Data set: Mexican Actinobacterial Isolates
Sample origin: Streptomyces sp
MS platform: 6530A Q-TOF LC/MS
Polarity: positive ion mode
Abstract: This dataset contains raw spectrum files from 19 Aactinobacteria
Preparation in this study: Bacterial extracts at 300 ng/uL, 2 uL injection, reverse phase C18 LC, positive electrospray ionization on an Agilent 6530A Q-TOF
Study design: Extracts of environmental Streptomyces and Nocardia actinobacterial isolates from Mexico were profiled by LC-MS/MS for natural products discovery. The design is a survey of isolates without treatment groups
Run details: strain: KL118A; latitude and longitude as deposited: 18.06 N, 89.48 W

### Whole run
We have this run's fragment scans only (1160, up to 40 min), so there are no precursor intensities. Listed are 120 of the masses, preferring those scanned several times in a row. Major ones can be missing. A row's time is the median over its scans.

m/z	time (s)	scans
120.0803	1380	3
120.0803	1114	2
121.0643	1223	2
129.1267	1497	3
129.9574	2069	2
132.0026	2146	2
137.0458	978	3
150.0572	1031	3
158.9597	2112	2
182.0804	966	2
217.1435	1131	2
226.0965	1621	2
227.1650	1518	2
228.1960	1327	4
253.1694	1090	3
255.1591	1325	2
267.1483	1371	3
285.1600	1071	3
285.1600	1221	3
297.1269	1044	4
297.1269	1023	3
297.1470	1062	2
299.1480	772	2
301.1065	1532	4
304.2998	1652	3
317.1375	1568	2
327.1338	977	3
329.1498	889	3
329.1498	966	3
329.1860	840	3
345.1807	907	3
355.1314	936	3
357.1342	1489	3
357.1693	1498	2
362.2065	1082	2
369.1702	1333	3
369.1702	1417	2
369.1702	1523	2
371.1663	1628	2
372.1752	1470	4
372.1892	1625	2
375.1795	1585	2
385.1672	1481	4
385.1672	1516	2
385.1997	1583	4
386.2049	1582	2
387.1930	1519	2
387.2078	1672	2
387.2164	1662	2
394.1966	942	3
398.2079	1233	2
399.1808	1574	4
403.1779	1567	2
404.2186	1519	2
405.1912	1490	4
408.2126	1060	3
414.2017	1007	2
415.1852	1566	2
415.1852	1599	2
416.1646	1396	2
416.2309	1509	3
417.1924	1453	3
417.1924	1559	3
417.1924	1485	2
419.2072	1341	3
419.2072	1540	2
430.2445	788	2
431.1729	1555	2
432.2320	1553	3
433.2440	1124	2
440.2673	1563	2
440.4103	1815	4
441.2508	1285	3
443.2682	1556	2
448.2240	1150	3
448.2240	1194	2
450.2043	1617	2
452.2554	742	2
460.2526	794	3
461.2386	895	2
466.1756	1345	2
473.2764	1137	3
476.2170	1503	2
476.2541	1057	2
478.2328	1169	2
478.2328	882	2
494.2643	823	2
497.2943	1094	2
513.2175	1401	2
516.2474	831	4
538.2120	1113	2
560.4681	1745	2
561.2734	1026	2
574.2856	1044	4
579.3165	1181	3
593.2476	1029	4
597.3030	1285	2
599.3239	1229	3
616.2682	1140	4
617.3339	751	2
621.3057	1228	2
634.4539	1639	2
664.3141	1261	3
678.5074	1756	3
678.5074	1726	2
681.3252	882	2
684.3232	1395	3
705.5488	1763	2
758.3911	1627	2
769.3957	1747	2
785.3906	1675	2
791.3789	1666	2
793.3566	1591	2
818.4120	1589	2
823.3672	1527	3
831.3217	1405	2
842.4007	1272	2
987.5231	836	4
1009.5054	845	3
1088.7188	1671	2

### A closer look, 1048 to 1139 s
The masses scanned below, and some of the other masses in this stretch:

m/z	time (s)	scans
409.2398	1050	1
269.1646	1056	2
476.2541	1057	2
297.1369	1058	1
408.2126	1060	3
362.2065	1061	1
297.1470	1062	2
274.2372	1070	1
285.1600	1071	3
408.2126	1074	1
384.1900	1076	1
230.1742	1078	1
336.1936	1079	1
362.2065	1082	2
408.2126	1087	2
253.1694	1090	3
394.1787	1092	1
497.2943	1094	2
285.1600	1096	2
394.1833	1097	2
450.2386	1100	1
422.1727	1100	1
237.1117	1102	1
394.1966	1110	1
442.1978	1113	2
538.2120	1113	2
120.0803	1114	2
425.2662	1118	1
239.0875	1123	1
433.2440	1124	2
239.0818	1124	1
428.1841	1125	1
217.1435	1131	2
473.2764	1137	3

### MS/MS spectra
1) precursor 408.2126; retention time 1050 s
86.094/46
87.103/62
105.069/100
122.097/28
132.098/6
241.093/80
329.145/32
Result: C20H30N3O6+; most likely C20H29N3O6 as [M+H]+. No structure assigned. (p = 0.73). Likely class: Carboxylic acids and derivatives. This scan alone may not settle the call.
Fragment ions: 105.069 C8H9+ | 122.097 C8H12N+ | 329.145 C18H21N2O4+

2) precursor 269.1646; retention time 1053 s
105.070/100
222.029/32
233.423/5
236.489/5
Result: [M+H]+ of C17H20N2O, probably 1,3-Diphenethylurea, O=C(NCCc1ccccc1)NCCc1ccccc1. This scan alone may not settle the call. (p = 0.77).
Candidates for C17H20N2O [M+H]+, with the chance of each: 77% 1,3-Diphenethylurea, O=C(NCCc1ccccc1)NCCc1ccccc1 | 23% none of these
Fragment ions: 105.070 C8H9+ from *CCc1ccccc1

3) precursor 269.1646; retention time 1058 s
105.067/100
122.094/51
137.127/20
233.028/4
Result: [M+H]+ of C17H20N2O, probably 1,3-Diphenethylurea, O=C(NCCc1ccccc1)NCCc1ccccc1. Much of the strong signal is not assigned to this ion.

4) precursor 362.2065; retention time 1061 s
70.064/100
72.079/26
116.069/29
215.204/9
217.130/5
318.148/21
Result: C19H28N3O4+; most likely C19H27N3O4 as [M+H]+. No structure assigned. (p = 0.88). Likely class: Carboxylic acids and derivatives.
Candidates for C19H27N3O4 [M+H]+, with the chance of each: 46% Pro-Phe-Val, CC(C)C(NC(=O)C(Cc1ccccc1)NC(=O)C1CCCN1)C(=O)O | 5% Val-Pro-Phe, CC(C)C(N)C(=O)N1CCCC1C(=O)NC(Cc1ccccc1)C(=O)O | 49% none of these
Fragment ions: 70.064 C4H8N+ | 72.079 C4H10N+ | 116.069 C5H10NO2+

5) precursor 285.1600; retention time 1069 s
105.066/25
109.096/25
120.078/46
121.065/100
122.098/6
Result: C17H21N2O2+; most likely C17H20N2O2 as [M+H]+. No structure assigned. (p = 0.93).
Fragment ions: 105.066 C3H9N2O2+ | 121.065 C8H9O+ | 122.098 C8H12N+

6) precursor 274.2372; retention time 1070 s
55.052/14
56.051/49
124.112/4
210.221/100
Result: Ion formula probably C15H32NO3+. (p = 0.54).
Fragment ions: 56.051 C3H6N+ | 124.112 C8H14N+ | 210.221 C14H28N+ (loss of CH2O2 + H2O)

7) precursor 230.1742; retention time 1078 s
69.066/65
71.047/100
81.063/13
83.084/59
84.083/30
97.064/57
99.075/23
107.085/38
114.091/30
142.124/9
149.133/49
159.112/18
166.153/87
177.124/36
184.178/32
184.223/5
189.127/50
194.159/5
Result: Ion formula probably C12H24NO3+. Much of the strong signal is not assigned to this ion.

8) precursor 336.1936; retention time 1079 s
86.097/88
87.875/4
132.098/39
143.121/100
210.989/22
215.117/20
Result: Composition C17H26N3O4+; not identified further. This scan alone may not settle the call.

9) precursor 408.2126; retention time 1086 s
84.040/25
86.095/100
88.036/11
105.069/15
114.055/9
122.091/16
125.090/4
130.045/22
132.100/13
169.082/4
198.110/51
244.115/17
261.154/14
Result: C20H30N3O6+; most likely C20H29N3O6 as [M+H]+. No structure assigned. (p = 0.81).
Candidates for C20H29N3O6 [M+H]+, with the chance of each: 7% CCC(C)C(NC(=O)CCC(N)C(=O)O)C(=O)NC(Cc1ccccc1)C(=O)O | 5% CC(C)CC(NC(=O)CCC(N)C(=O)O)C(=O)NC(Cc1ccccc1)C(=O)O (in silico) | 88% none of these
Fragment ions: 86.095 C5H12N+ | 105.069 C8H9+ | 114.055 C5H8NO2+ | 122.091 C3H12N3O2+ | 132.100 C6H14NO2+ | 169.082 C4H13N2O5+ | 244.115 C11H18NO5+

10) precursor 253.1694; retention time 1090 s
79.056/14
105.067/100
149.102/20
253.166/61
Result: Ion formula probably C17H21N2+. This scan alone may not settle the call. Much of the strong signal is not assigned to this ion.

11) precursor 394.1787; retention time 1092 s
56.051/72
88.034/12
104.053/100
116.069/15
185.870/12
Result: By mass alone: 116.069 C5H10NO2+, 56.051 C3H6N+. Formula: undetermined. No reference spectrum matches.

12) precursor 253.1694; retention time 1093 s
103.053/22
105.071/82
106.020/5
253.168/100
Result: C17H21N2+; most likely C17H20N2 as [M+H]+. No structure assigned. (p = 0.73).
Candidates for C17H20N2 [M+H]+, with the chance of each: 10% N,N'-bis(2-phenylethyl)methanimidamide, C(=NCCc1ccccc1)NCCc1ccccc1 | 90% none of these
Fragment ions: 103.053 C8H7+ | 105.071 C8H9+ | 253.168 C17H21N2+ (precursor)

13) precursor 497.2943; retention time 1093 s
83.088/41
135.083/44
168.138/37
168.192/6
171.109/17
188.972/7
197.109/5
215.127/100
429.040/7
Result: Ion formula probably C23H45O11+. This scan alone may not settle the call. Much of the strong signal is not assigned to this ion.

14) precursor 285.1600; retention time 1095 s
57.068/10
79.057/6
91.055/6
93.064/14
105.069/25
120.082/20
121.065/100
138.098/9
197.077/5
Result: C17H21N2O2+; most likely C17H20N2O2 as [M+H]+. No structure assigned. (p = 0.85).
Fragment ions: 91.055 C7H7+ | 93.064 C2H9N2O2+ | 105.069 C8H9+ | 120.082 C8H10N+ | 121.065 C8H9O+

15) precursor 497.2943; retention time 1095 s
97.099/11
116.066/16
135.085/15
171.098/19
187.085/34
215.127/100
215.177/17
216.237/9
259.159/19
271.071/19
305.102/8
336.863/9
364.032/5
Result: C23H45O11+; most likely C23H44O11 as [M+H]+. No structure assigned. This scan alone may not settle the call. (p = 0.75).
Fragment ions: 97.099 C7H13+ | 215.127 C11H19O4+ | 215.177 C16H23+

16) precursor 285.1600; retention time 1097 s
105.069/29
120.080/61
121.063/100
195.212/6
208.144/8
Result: C17H21N2O2+; most likely C17H20N2O2 as [M+H]+. No structure assigned. (p = 0.87).
Fragment ions: 105.069 C8H9+ | 120.080 C8H10N+ | 121.063 C8H9O+

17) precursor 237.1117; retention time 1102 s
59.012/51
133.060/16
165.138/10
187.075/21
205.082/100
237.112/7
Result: Ion formula probably C13H17O4+. This scan alone may not settle the call. Much of the strong signal is not assigned to this ion.

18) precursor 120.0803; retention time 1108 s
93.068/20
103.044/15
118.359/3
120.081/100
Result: Ion formula probably C8H10N+. This scan alone may not settle the call.

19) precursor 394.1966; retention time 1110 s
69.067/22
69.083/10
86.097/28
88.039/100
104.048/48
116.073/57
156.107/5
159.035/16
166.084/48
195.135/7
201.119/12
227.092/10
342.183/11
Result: Ion formula probably C19H28N3O6+. The call may need more than this one scan. (p = 0.54).
Candidates for C19H27N3O6 [M+H]+, with the chance of each: 17% Asp-Phe-Leu, CC(C)CC(NC(=O)C(Cc1ccccc1)NC(=O)C(N)CC(=O)O)C(=O)O | 8% Asp-Phe-Ile, CCC(C)C(NC(=O)C(Cc1ccccc1)NC(=O)C(N)CC(=O)O)C(=O)O | 75% none of these
Fragment ions: 86.097 C5H12N+ | 88.039 C3H6NO2+ | 104.048 C7H6N+ | 166.084 C9H12NO2+ | 195.135 C7H19N2O4+ | 227.092 C11H15O5+

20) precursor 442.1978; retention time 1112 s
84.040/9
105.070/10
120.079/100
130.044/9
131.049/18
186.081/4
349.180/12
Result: C23H28N3O6+; most likely C23H27N3O6 as [M+H]+. No structure assigned. This scan alone may not settle the call. (p = 0.85).
Candidates for C23H27N3O6 [M+H]+, with the chance of each: 5% Glu-Phe-Phe, NC(CCC(=O)O)C(=O)NC(Cc1ccccc1)C(=O)NC(Cc1ccccc1)C(=O)O | 4% NC(CCC(=O)NC(Cc1ccccc1)C(=O)O)C(=O)NC(Cc1ccccc1)C(=O)O (in silico) | 3% NC(CCC(=O)NC(Cc1ccccc1)C(=O)NC(Cc1ccccc1)C(=O)O)C(=O)O (in silico) | 88% none of these
Fragment ions: 105.070 C8H9+ | 120.079 C8H10N+ | 131.049 C9H7O+

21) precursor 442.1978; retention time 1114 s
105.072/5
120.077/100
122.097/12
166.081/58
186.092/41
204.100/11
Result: C23H28N3O6+; most likely C23H27N3O6 as [M+H]+. No structure assigned. (p = 0.88).
Candidates for C23H27N3O6 [M+H]+, with the chance of each: 6% Glu-Phe-Phe, NC(CCC(=O)O)C(=O)NC(Cc1ccccc1)C(=O)NC(Cc1ccccc1)C(=O)O | 5% NC(CCC(=O)NC(Cc1ccccc1)C(=O)O)C(=O)NC(Cc1ccccc1)C(=O)O (in silico) | 4% NC(CCC(=O)NC(Cc1ccccc1)C(=O)NC(Cc1ccccc1)C(=O)O)C(=O)O (in silico) | 85% none of these
Fragment ions: 105.072 C8H9+ | 120.077 C3H10N3O2+ | 122.097 C8H12N+ | 166.081 C4H12N3O4+ | 186.092 C12H12NO+

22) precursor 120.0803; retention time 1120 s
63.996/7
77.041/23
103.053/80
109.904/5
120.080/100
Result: Composition C8H10N+; not identified further. (p = 0.99).
Fragment ions: 103.053 C8H7+ (loss of NH3) | 120.080 C8H10N+ (precursor)

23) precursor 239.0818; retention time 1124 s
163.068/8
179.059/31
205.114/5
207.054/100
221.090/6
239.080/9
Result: C14H11N2O2+; most likely C14H10N2O2 as [M+H]+. No structure assigned. (p = 0.78).
Fragment ions: 179.059 C12H7N2+ (loss of C2H4O2) | 207.054 C13H7N2O+ (loss of CH4O) | 239.080 C14H11N2O2+ (precursor)

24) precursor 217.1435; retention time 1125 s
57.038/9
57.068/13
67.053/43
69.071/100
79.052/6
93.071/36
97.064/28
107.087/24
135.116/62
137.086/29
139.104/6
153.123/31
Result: Tentatively Undecanedioic acid, O=C(O)CCCCCCCCCC(=O)O or a related isomer (C11H20O4, [M+H]+). (p = 0.62).
Candidates for C11H20O4 [M+H]+, with the chance of each: 46% Undecanedioic acid, O=C(O)CCCCCCCCCC(=O)O | 54% none of these
Fragment ions: 57.068 C4H9+ | 67.053 C5H7+ | 69.071 C5H9+ | 93.071 C7H9+ | 97.064 C6H9O+ | 107.087 C8H11+ | 135.116 C10H15+

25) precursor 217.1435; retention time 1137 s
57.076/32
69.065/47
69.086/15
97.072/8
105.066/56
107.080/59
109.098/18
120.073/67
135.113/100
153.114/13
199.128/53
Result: Composition C11H21O4+; not identified further. This scan alone may not settle the call. Much of the strong signal is not assigned to this ion.

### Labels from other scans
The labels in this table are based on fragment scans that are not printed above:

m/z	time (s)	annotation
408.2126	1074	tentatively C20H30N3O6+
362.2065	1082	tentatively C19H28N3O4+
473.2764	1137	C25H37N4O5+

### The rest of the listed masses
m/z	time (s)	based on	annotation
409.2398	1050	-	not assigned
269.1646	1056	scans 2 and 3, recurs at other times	likely 1,3-Diphenethylurea, C17H20N2O [M+H]+ (perhaps background, or a peak's tail)
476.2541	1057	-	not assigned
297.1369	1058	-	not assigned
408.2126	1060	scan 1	probably C20H29N3O6 [M+H]+
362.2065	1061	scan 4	probably C19H27N3O4 [M+H]+
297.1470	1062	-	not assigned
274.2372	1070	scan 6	tentatively C15H32NO3+
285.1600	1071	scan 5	probably C17H20N2O2 [M+H]+
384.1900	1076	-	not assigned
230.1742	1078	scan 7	tentatively C12H24NO3+ (the spectrum may be mixed)
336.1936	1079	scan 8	probably C17H26N3O4+
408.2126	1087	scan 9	probably C20H29N3O6 [M+H]+
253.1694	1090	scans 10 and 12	probably C17H20N2 [M+H]+
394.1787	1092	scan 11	not assigned
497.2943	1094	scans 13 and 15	probably C23H44O11 [M+H]+
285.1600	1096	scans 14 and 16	probably C17H20N2O2 [M+H]+
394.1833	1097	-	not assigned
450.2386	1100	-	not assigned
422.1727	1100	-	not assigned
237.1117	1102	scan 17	tentatively C13H17O4+ (the spectrum may be mixed)
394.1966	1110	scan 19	tentatively C19H28N3O6+
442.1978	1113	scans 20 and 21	probably C23H27N3O6 [M+H]+
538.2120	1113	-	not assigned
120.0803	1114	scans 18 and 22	tentatively C8H10N+
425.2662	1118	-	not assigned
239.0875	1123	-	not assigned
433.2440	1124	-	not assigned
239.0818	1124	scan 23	probably C14H10N2O2 [M+H]+
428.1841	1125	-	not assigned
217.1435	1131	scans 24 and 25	tentatively Undecanedioic acid or an isomer, C11H20O4 [M+H]+